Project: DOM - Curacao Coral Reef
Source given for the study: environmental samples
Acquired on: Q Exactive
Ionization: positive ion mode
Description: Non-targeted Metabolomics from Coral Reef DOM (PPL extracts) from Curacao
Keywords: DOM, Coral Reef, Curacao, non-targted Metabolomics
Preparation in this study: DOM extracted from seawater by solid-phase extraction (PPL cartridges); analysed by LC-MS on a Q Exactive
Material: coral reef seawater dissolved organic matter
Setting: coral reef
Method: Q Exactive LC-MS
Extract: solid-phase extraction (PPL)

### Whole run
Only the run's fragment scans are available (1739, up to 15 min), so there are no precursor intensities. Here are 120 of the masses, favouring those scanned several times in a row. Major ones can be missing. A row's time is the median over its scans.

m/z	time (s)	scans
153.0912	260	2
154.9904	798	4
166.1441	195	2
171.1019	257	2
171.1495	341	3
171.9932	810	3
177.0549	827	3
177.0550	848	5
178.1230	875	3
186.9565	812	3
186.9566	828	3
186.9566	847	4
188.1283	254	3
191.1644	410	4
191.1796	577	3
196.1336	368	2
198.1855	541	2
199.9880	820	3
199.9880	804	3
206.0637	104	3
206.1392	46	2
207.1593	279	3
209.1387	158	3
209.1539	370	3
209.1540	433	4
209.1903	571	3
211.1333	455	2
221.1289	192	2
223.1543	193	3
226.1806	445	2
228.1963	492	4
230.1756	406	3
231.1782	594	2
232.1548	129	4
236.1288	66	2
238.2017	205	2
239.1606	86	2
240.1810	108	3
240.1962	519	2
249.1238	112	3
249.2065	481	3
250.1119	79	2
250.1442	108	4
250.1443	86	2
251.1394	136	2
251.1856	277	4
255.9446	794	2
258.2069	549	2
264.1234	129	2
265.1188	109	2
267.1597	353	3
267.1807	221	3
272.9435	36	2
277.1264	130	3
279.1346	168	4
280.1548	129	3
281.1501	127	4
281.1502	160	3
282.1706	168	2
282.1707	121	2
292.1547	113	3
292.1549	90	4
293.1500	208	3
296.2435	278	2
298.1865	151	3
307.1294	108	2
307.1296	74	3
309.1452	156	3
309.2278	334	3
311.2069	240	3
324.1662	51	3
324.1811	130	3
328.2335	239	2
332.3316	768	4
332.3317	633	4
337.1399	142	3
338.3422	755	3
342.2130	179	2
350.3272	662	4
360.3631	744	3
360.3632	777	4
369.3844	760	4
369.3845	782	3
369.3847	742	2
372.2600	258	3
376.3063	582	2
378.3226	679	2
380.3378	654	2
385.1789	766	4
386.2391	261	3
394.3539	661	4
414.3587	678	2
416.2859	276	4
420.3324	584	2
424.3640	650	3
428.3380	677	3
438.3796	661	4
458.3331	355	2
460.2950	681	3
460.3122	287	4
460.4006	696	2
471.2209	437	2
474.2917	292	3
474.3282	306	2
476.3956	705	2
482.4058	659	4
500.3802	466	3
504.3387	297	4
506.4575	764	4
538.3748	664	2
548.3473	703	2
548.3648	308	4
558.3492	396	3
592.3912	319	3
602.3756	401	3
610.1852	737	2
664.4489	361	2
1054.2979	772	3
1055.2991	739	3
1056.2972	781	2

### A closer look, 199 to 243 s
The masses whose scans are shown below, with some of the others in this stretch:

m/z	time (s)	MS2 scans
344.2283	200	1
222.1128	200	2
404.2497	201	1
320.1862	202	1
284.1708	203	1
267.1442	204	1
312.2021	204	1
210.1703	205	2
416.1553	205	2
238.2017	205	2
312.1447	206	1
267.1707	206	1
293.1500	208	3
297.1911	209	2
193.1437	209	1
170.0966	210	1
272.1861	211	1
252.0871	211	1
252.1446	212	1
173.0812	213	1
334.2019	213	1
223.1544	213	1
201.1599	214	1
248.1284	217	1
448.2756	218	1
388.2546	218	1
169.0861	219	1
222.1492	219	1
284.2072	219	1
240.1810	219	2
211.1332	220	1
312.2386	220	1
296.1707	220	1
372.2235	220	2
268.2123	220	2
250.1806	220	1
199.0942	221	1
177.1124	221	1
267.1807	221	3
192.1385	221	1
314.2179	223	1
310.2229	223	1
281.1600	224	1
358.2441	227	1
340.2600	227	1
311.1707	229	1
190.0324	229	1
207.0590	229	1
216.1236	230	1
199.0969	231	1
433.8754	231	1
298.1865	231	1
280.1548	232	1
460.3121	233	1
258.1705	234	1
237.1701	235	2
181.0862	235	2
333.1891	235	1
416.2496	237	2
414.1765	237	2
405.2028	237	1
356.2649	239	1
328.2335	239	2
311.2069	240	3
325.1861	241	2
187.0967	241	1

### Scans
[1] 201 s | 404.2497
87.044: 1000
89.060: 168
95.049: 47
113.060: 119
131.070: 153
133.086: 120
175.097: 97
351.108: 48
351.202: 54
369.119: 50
Ion formula C16H38NO10+; adduct and structure open. This ion alone may not settle the call. Confidence 0.90.
Fragment ions: 87.044 C4H7O2+; 89.060 C4H9O2+; 95.049 C6H7O+; 113.060 C6H9O2+; 131.070 C6H11O3+; 133.086 C6H13O3+; 175.097 C8H15O4+; 351.202 C16H31O8+ (2 H2O + NH3 lost)

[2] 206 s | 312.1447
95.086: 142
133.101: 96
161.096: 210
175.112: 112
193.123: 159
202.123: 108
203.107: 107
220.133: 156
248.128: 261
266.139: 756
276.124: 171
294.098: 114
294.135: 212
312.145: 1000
Likely formula C15H21NO6 ([M+H]+, ion C15H22NO6+). Confidence 0.98.
Ranked candidates for C15H21NO6 [M+H]+: Domoic acid, CC(=CC=CC(C)C(=O)O)C1CNC(C(=O)O)C1CC(=O)O, p=0.11; other, p=0.89
Fragment ions: 95.086 C7H11+; 133.101 C10H13+; 161.096 C11H13O+; 175.112 C12H15O+; 193.123 C12H17O2+; 202.123 C13H16NO+; 203.107 C13H15O2+; 220.133 C13H18NO2+ (C2H4O4 lost); 248.128 C14H18NO3+ (CH2O2 + H2O lost); 266.139 C14H20NO4+ (CH2O2 lost); 276.124 C15H18NO4+ (2 H2O lost); 294.135 C15H20NO5+ (H2O lost); 312.145 C15H22NO6+ (precursor)

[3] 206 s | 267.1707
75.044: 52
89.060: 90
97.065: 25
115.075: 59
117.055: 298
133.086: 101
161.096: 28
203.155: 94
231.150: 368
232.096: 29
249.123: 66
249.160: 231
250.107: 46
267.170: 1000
Ion formula C14H23N2O3+; adduct and structure open. Confidence 1.00.
Fragment ions: 75.044 C3H7O2+; 97.065 C6H9O+; 115.075 C6H11O2+; 117.055 C5H9O3+; 161.096 C11H13O+; 203.155 C13H19N2+ (CH2O2 + H2O lost); 231.150 C14H19N2O+ (2 H2O lost); 249.160 C14H21N2O2+ (H2O lost); 267.170 C14H23N2O3+ (precursor)

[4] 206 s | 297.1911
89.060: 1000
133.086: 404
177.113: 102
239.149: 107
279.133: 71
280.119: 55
Likely formula C13H28O7 ([M+H]+, ion C13H29O7+). Confidence 0.99. Likely class: Organooxygen compounds.
Fragment ions: 89.060 C4H9O2+; 133.086 C6H13O3+; 177.113 C8H17O4+; 239.149 C10H23O6+ (C3H6O lost)

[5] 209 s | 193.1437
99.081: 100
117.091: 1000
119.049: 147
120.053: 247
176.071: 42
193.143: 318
Likely formula C9H20O4 ([M+H]+, ion C9H21O4+). Confidence 0.97. Likely class: Organooxygen compounds.
Ranked candidates for C9H20O4 [M+H]+: 3-[3-(3-hydroxypropoxy)propoxy]propan-1-ol, OCCCOCCCOCCCO, p=0.06; 1-[2-(2-hydroxypropoxy)propoxy]propan-2-ol, CC(O)COCC(C)OCC(C)O, p=0.06; 2-[2-(2-hydroxypropoxy)propoxy]propan-1-ol, CC(O)COC(C)COC(C)CO, p=0.04; 2-[1-(2-hydroxypropoxy)propan-2-yloxy]propan-1-ol, CC(O)COCC(C)OC(C)CO, p=0.04; other, p=0.80
Fragment ions: 99.081 C6H11O+; 117.091 C6H13O2+ (C3H8O2 lost); 193.143 C9H21O4+ (precursor)

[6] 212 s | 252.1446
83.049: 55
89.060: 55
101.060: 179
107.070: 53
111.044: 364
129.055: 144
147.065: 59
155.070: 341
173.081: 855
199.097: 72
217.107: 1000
Ion formula C10H22NO6+; adduct and structure open. Confidence 1.00.
Fragment ions: 83.049 C5H7O+; 89.060 C4H9O2+; 101.060 C5H9O2+; 107.070 C4H11O3+; 111.044 C6H7O2+; 129.055 C6H9O3+; 147.065 C6H11O4+; 155.070 C8H11O3+; 173.081 C8H13O4+; 199.097 C10H15O4+ (2 H2O + NH3 lost); 217.107 C10H17O5+ (H2O + NH3 lost)

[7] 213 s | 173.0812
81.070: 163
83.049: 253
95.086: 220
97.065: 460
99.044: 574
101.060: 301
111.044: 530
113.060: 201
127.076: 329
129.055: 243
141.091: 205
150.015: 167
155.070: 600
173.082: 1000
Ion formula C8H13O4+; adduct and structure open. May be an in-source fragment. Confidence 1.00.
Fragment ions: 81.070 C6H9+ (C2H4O4 lost); 83.049 C5H7O+ (C3H6O3 lost); 95.086 C7H11+ (CH2O4 lost); 97.065 C6H9O+ (C2H4O3 lost); 99.044 C5H7O2+ (C3H6O2 lost); 101.060 C5H9O2+ (C3H4O2 lost); 111.044 C6H7O2+ (C2H6O2 lost); 113.060 C6H9O2+ (C2H4O2 lost); 127.076 C7H11O2+ (CH2O2 lost); 129.055 C6H9O3+ (C2H4O lost); 155.070 C8H11O3+ (H2O lost); 173.082 C8H13O4+ (precursor)

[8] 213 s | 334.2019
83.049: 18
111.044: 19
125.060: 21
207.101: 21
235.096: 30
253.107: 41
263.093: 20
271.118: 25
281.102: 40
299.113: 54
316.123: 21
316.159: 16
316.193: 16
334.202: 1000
Best ion formula, uncertain: C19H28NO4+. A better scan would help confirm this. Confidence 0.86.
Fragment ions: 83.049 C5H7O+; 111.044 C6H7O2+; 125.060 C7H9O2+; 207.101 C12H15O3+; 235.096 C13H15O4+ (C6H13N lost); 334.202 C19H28NO4+ (precursor)

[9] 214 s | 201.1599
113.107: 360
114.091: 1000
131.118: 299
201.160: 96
Likely formula C10H20N2O2 ([M+H]+, ion C10H21N2O2+). Confidence 0.98.
Fragment ions: 113.107 C6H13N2+ (C4H8O2 lost); 114.091 C6H12NO+ (C4H9NO lost); 131.118 C6H15N2O+ (C4H6O lost); 201.160 C10H21N2O2+ (precursor)

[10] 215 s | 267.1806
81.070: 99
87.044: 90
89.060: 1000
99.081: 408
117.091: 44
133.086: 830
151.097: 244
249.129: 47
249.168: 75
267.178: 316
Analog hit: Tetraethyleneglycol monobutyl ether | CCCCOCCOCCOCCOCCO | [M+H]+ | delta +15.9949 | +O. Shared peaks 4, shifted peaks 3. Likely C12H26O6, observed as [M+H]+. The formula is firmer than the structure.
Fragment ions: 87.044 C4H7O2+; 89.060 C4H9O2+; 99.081 C6H11O+; 117.091 C6H13O2+; 133.086 C6H13O3+; 151.097 C6H15O4+; 267.178 C12H27O6+ (precursor)

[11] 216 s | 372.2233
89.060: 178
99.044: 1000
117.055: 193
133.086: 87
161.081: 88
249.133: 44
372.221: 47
Likely formula C15H30O9 ([M+NH4]+, ion C15H34NO9+). Confidence 0.99.
Fragment ions: 89.060 C4H9O2+; 99.044 C5H7O2+; 117.055 C5H9O3+; 133.086 C6H13O3+; 161.081 C7H13O4+; 372.221 C15H34NO9+ (precursor)

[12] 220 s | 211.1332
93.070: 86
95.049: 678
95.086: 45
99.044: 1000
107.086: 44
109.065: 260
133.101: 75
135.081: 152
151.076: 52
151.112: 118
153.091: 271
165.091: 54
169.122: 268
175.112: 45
Ion formula C12H19O3+; adduct and structure open. Confidence 1.00.
Fragment ions: 93.070 C7H9+; 95.049 C6H7O+; 95.086 C7H11+; 99.044 C5H7O2+; 107.086 C8H11+; 109.065 C7H9O+; 133.101 C10H13+ (C2H6O3 lost); 135.081 C9H11O+ (C3H8O2 lost); 151.076 C9H11O2+ (C3H8O lost); 151.112 C10H15O+ (C2H4O2 lost); 153.091 C9H13O2+ (C3H6O lost); 165.091 C10H13O2+ (C2H6O lost); 169.122 C10H17O2+ (C2H2O lost); 175.112 C12H15O+ (2 H2O lost)

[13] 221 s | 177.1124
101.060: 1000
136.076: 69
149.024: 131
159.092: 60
Likely formula C8H16O4 ([M+H]+, ion C8H17O4+). Confidence 0.92.
Fragment ions: 101.060 C5H9O2+ (C3H8O2 lost)

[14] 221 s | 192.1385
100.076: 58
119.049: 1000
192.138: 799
Ion formula C12H18NO+; adduct and structure open. Confidence 1.00.
Fragment ions: 100.076 C5H10NO+ (C7H8 lost); 119.049 C8H7O+ (C4H11N lost); 192.138 C12H18NO+ (precursor)

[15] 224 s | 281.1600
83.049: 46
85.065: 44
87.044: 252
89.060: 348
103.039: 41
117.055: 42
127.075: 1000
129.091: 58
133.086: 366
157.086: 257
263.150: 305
Likely formula C12H24O7 ([M+H]+, ion C12H25O7+). Confidence 0.99.
Fragment ions: 83.049 C5H7O+; 85.065 C5H9O+; 87.044 C4H7O2+; 89.060 C4H9O2+; 103.039 C4H7O3+; 117.055 C5H9O3+; 127.075 C7H11O2+; 129.091 C7H13O2+; 133.086 C6H13O3+; 263.150 C12H23O6+ (H2O lost)

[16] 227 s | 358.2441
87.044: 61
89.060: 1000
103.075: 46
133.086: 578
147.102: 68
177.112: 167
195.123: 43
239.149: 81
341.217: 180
Likely formula C15H32O8 ([M+NH4]+, ion C15H36NO8+). Confidence 1.00.
Fragment ions: 87.044 C4H7O2+; 89.060 C4H9O2+; 103.075 C5H11O2+; 133.086 C6H13O3+; 147.102 C7H15O3+; 177.112 C8H17O4+; 195.123 C8H19O5+; 239.149 C10H23O6+; 341.217 C15H33O8+ (NH3 lost)

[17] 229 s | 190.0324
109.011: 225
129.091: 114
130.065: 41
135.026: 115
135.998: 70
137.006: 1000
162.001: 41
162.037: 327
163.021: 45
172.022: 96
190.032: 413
Ion formula C10H8NOS+; adduct and structure open. Confidence 0.99.
Fragment ions: 109.011 C6H5S+ (C4H3NO lost); 130.065 C9H8N+ (COS lost); 135.026 C8H7S+ (C2HNO lost); 137.006 C7H5OS+ (C3H3N lost); 162.037 C9H8NS+ (CO lost); 163.021 C9H7OS+ (HCN lost); 172.022 C10H6NS+ (H2O lost); 190.032 C10H8NOS+ (precursor)

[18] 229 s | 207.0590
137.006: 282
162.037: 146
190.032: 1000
Ion formula C10H11N2OS+; adduct and structure open. Confidence 1.00.
Fragment ions: 137.006 C7H5OS+ (C3H6N2 lost); 162.037 C9H8NS+ (CH3NO lost); 190.032 C10H8NOS+ (NH3 lost)

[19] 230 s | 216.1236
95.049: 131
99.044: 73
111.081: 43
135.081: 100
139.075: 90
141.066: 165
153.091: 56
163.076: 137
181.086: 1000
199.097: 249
Ion formula C10H18NO4+; adduct and structure open. Confidence 1.00.
Fragment ions: 95.049 C6H7O+; 99.044 C5H7O2+; 111.081 C7H11O+; 135.081 C9H11O+; 139.075 C8H11O2+ (C2H7NO2 lost); 153.091 C9H13O2+ (CH5NO2 lost); 163.076 C10H11O2+ (2 H2O + NH3 lost); 181.086 C10H13O3+ (H2O + NH3 lost); 199.097 C10H15O4+ (NH3 lost)

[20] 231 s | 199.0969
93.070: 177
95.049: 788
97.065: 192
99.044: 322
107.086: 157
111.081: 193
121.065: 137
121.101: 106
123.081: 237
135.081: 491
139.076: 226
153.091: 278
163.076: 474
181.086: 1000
Ion formula C10H15O4+; adduct and structure open. Confidence 1.00.
Fragment ions: 93.070 C7H9+; 95.049 C6H7O+; 97.065 C6H9O+; 99.044 C5H7O2+; 107.086 C8H11+ (C2H4O4 lost); 111.081 C7H11O+ (C3H4O3 lost); 121.065 C8H9O+ (C2H6O3 lost); 121.101 C9H13+ (CH2O4 lost); 123.081 C8H11O+ (C2H4O3 lost); 135.081 C9H11O+ (CH2O2 + H2O lost); 139.076 C8H11O2+ (C2H4O2 lost); 153.091 C9H13O2+ (CH2O2 lost); 163.076 C10H11O2+ (2 H2O lost); 181.086 C10H13O3+ (H2O lost)

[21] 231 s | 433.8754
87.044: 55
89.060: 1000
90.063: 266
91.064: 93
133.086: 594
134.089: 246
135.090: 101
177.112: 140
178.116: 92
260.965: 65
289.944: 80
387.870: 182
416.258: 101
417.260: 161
Losses from the precursor: CH2O2 to 387.870. Fragments with one fitting formula: 133.086 C6H13O3+, 89.060 C4H9O2+, 87.044 C4H7O2+.

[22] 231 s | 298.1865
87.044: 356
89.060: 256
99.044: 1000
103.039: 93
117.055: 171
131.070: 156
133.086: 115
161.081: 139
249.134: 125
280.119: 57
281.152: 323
Likely formula C12H24O7 ([M+NH4]+, ion C12H28NO7+). Confidence 0.95.
Fragment ions: 87.044 C4H7O2+; 89.060 C4H9O2+; 99.044 C5H7O2+; 103.039 C4H7O3+; 117.055 C5H9O3+; 131.070 C6H11O3+; 133.086 C6H13O3+; 161.081 C7H13O4+; 249.134 C11H21O6+

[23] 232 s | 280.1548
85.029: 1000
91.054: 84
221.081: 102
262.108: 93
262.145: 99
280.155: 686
Ion formula C15H22NO4+; adduct and structure open. Confidence 1.00.
Fragment ions: 85.029 C4H5O2+; 91.054 C7H7+; 221.081 C12H13O4+ (C3H9N lost); 262.145 C15H20NO3+ (H2O lost); 280.155 C15H22NO4+ (precursor)

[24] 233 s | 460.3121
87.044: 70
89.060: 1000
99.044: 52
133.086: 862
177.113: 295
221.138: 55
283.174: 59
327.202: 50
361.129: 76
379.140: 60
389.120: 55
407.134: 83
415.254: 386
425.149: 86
Likely formula C20H42O10 ([M+NH4]+, ion C20H46NO10+). Confidence 0.95.
Fragment ions: 87.044 C4H7O2+; 89.060 C4H9O2+; 99.044 C5H7O2+; 133.086 C6H13O3+; 177.113 C8H17O4+; 221.138 C10H21O5+; 327.202 C14H31O8+; 415.254 C18H39O10+ (C2H7N lost)

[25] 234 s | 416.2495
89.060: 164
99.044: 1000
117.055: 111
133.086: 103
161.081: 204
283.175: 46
Likely formula C17H34O10 ([M+NH4]+, ion C17H38NO10+). Confidence 0.91. Likely class: Carboxylic acids and derivatives.
Ranked candidates for C17H34O10 [M+NH4]+: O=C(O)CCOCCOCCOCCOCCOCCOCCOCCO, p=0.26; O=C(CCOCCOCCOCCOCCOCCOCCO)OCCO (in silico), p=0.05; O=C(CCOCCOCCOCCOCCO)OCCOCCOCCO (in silico), p=0.03; other, p=0.66
Fragment ions: 89.060 C4H9O2+; 99.044 C5H7O2+; 117.055 C5H9O3+; 133.086 C6H13O3+; 161.081 C7H13O4+; 283.175 C12H27O7+

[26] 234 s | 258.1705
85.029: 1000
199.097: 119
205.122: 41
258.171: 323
[M+H]+ of CAR 6:1, C13H23NO4 (rule-based lipid annotation).
Fragment ions: 85.029 C4H5O2+; 199.097 C10H15O4+ (C3H9N lost); 205.122 C13H17O2+ (2 H2O + NH3 lost); 258.171 C13H24NO4+ (precursor)

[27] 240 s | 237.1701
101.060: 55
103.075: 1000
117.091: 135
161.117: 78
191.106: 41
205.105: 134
Likely formula C11H24O5 ([M+H]+, ion C11H25O5+). Confidence 0.99.
Fragment ions: 101.060 C5H9O2+; 103.075 C5H11O2+; 117.091 C6H13O2+; 161.117 C8H17O3+ (C3H8O2 lost)

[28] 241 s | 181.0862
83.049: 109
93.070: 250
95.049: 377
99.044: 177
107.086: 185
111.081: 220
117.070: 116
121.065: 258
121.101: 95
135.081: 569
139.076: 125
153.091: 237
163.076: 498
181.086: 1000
Ion formula C10H13O3+; adduct and structure open. Confidence 1.00.
Fragment ions: 83.049 C5H7O+ (C5H6O2 lost); 93.070 C7H9+ (C3H4O3 lost); 95.049 C6H7O+ (C4H6O2 lost); 99.044 C5H7O2+ (C5H6O lost); 107.086 C8H11+ (C2H2O3 lost); 111.081 C7H11O+ (C3H2O2 lost); 117.070 C9H9+ (CH2O2 + H2O lost); 121.065 C8H9O+ (C2H4O2 lost); 135.081 C9H11O+ (CH2O2 lost); 139.076 C8H11O2+ (C2H2O lost); 153.091 C9H13O2+ (CO lost); 163.076 C10H11O2+ (H2O lost); 181.086 C10H13O3+ (precursor)

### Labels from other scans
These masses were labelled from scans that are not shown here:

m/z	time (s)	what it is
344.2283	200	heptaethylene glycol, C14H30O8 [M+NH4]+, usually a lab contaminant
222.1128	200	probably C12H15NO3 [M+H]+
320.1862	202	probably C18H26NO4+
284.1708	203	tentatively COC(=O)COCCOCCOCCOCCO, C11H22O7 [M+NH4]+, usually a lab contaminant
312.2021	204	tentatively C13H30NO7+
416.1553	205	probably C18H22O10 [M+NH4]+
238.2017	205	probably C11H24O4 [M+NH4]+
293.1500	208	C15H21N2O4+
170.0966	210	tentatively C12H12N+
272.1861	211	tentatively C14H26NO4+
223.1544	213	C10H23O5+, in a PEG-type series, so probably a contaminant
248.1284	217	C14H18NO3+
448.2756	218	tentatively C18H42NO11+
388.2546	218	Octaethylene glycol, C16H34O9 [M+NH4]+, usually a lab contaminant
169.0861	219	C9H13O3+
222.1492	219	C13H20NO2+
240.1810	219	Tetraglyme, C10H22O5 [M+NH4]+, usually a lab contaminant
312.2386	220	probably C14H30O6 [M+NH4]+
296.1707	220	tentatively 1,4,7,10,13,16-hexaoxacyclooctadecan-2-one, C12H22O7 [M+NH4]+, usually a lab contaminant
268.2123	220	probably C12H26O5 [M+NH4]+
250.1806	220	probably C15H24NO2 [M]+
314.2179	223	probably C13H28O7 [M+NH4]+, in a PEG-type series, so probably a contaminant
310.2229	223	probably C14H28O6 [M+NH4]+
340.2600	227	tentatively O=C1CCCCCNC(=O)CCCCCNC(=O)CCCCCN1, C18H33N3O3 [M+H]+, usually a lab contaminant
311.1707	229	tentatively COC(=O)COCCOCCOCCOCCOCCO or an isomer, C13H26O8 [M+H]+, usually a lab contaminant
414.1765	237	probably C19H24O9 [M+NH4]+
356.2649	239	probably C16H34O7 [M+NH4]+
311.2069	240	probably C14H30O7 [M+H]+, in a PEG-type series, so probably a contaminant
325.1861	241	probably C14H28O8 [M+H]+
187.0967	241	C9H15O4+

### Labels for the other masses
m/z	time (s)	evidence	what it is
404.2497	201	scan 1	probably C16H38NO10+
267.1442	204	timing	probably [M+H]+ of the molecule that gives 284.1708 (tentatively COC(=O)COCCOCCOCCOCCO), usually a lab contaminant
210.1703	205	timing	probably [M+NH4]+ of the molecule that gives 193.1437 (C9H20O4)
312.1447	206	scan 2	probably C15H21NO6 [M+H]+
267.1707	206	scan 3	C14H23N2O3+
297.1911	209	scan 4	probably C13H28O7 [M+H]+
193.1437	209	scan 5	probably C9H20O4 [M+H]+
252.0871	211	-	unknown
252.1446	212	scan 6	C10H22NO6+
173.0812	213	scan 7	C8H13O4+
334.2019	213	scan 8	tentatively C19H28NO4+
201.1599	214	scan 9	probably C10H20N2O2 [M+H]+
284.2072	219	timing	probably [M+NH4]+ of the molecule that gives 267.1807 (C12H26O6), in a PEG-type series, so probably a contaminant
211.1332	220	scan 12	C12H19O3+
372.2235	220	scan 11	probably C15H30O9 [M+NH4]+, in a PEG-type series, so probably a contaminant
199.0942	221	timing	probably [M+Na]+ of the molecule that gives 177.1124 (C8H16O4)
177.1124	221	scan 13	probably C8H16O4 [M+H]+
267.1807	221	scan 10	probably C12H26O6 [M+H]+, in a PEG-type series, so probably a contaminant
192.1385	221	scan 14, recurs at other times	C12H18NO+ (perhaps background, or a peak's tail)
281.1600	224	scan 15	probably C12H24O7 [M+H]+
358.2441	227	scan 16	probably C15H32O8 [M+NH4]+, in a PEG-type series, so probably a contaminant
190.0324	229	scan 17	C10H8NOS+
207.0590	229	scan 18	C10H11N2OS+
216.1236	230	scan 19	C10H18NO4+
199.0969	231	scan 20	C10H15O4+
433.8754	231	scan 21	unknown
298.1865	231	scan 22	probably C12H24O7 [M+NH4]+, in a PEG-type series, so probably a contaminant
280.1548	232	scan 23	C15H22NO4+
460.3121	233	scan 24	probably C20H42O10 [M+NH4]+, in a PEG-type series, so probably a contaminant
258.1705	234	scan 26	CAR 6:1, C13H23NO4 [M+H]+
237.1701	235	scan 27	probably C11H24O5 [M+H]+
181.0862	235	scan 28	C10H13O3+
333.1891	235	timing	probably [M+Na]+ of the molecule that gives 311.2069 (C14H30O7), in a PEG-type series, so probably a contaminant
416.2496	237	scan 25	probably C17H34O10 [M+NH4]+, in a PEG-type series, so probably a contaminant
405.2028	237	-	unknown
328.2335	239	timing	probably [M+NH4]+ of the molecule that gives 311.2069 (C14H30O7), in a PEG-type series, so probably a contaminant

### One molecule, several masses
- At 203 s, 2 masses probably come from one molecule, tentatively COC(=O)COCCOCCOCCOCCO (C11H22O7), usually a lab contaminant: 284.1708 [M+NH4]+ and 267.1442 [M+H]+.
- At 209 s, 2 masses probably come from one molecule, C9H20O4: 193.1437 [M+H]+ and 210.1703 [M+NH4]+.
- At 221 s, 2 masses probably come from one molecule, C8H16O4: 177.1124 [M+H]+ and 199.0942 [M+Na]+.
- At 221 s, 2 masses probably come from one molecule, C12H26O6, in a PEG-type series, so probably a contaminant: 267.1807 [M+H]+ and 284.2072 [M+NH4]+.
- At 240 s, 3 masses probably come from one molecule, C14H30O7, in a PEG-type series, so probably a contaminant: 311.2069 [M+H]+, 333.1891 [M+Na]+ and 328.2335 [M+NH4]+.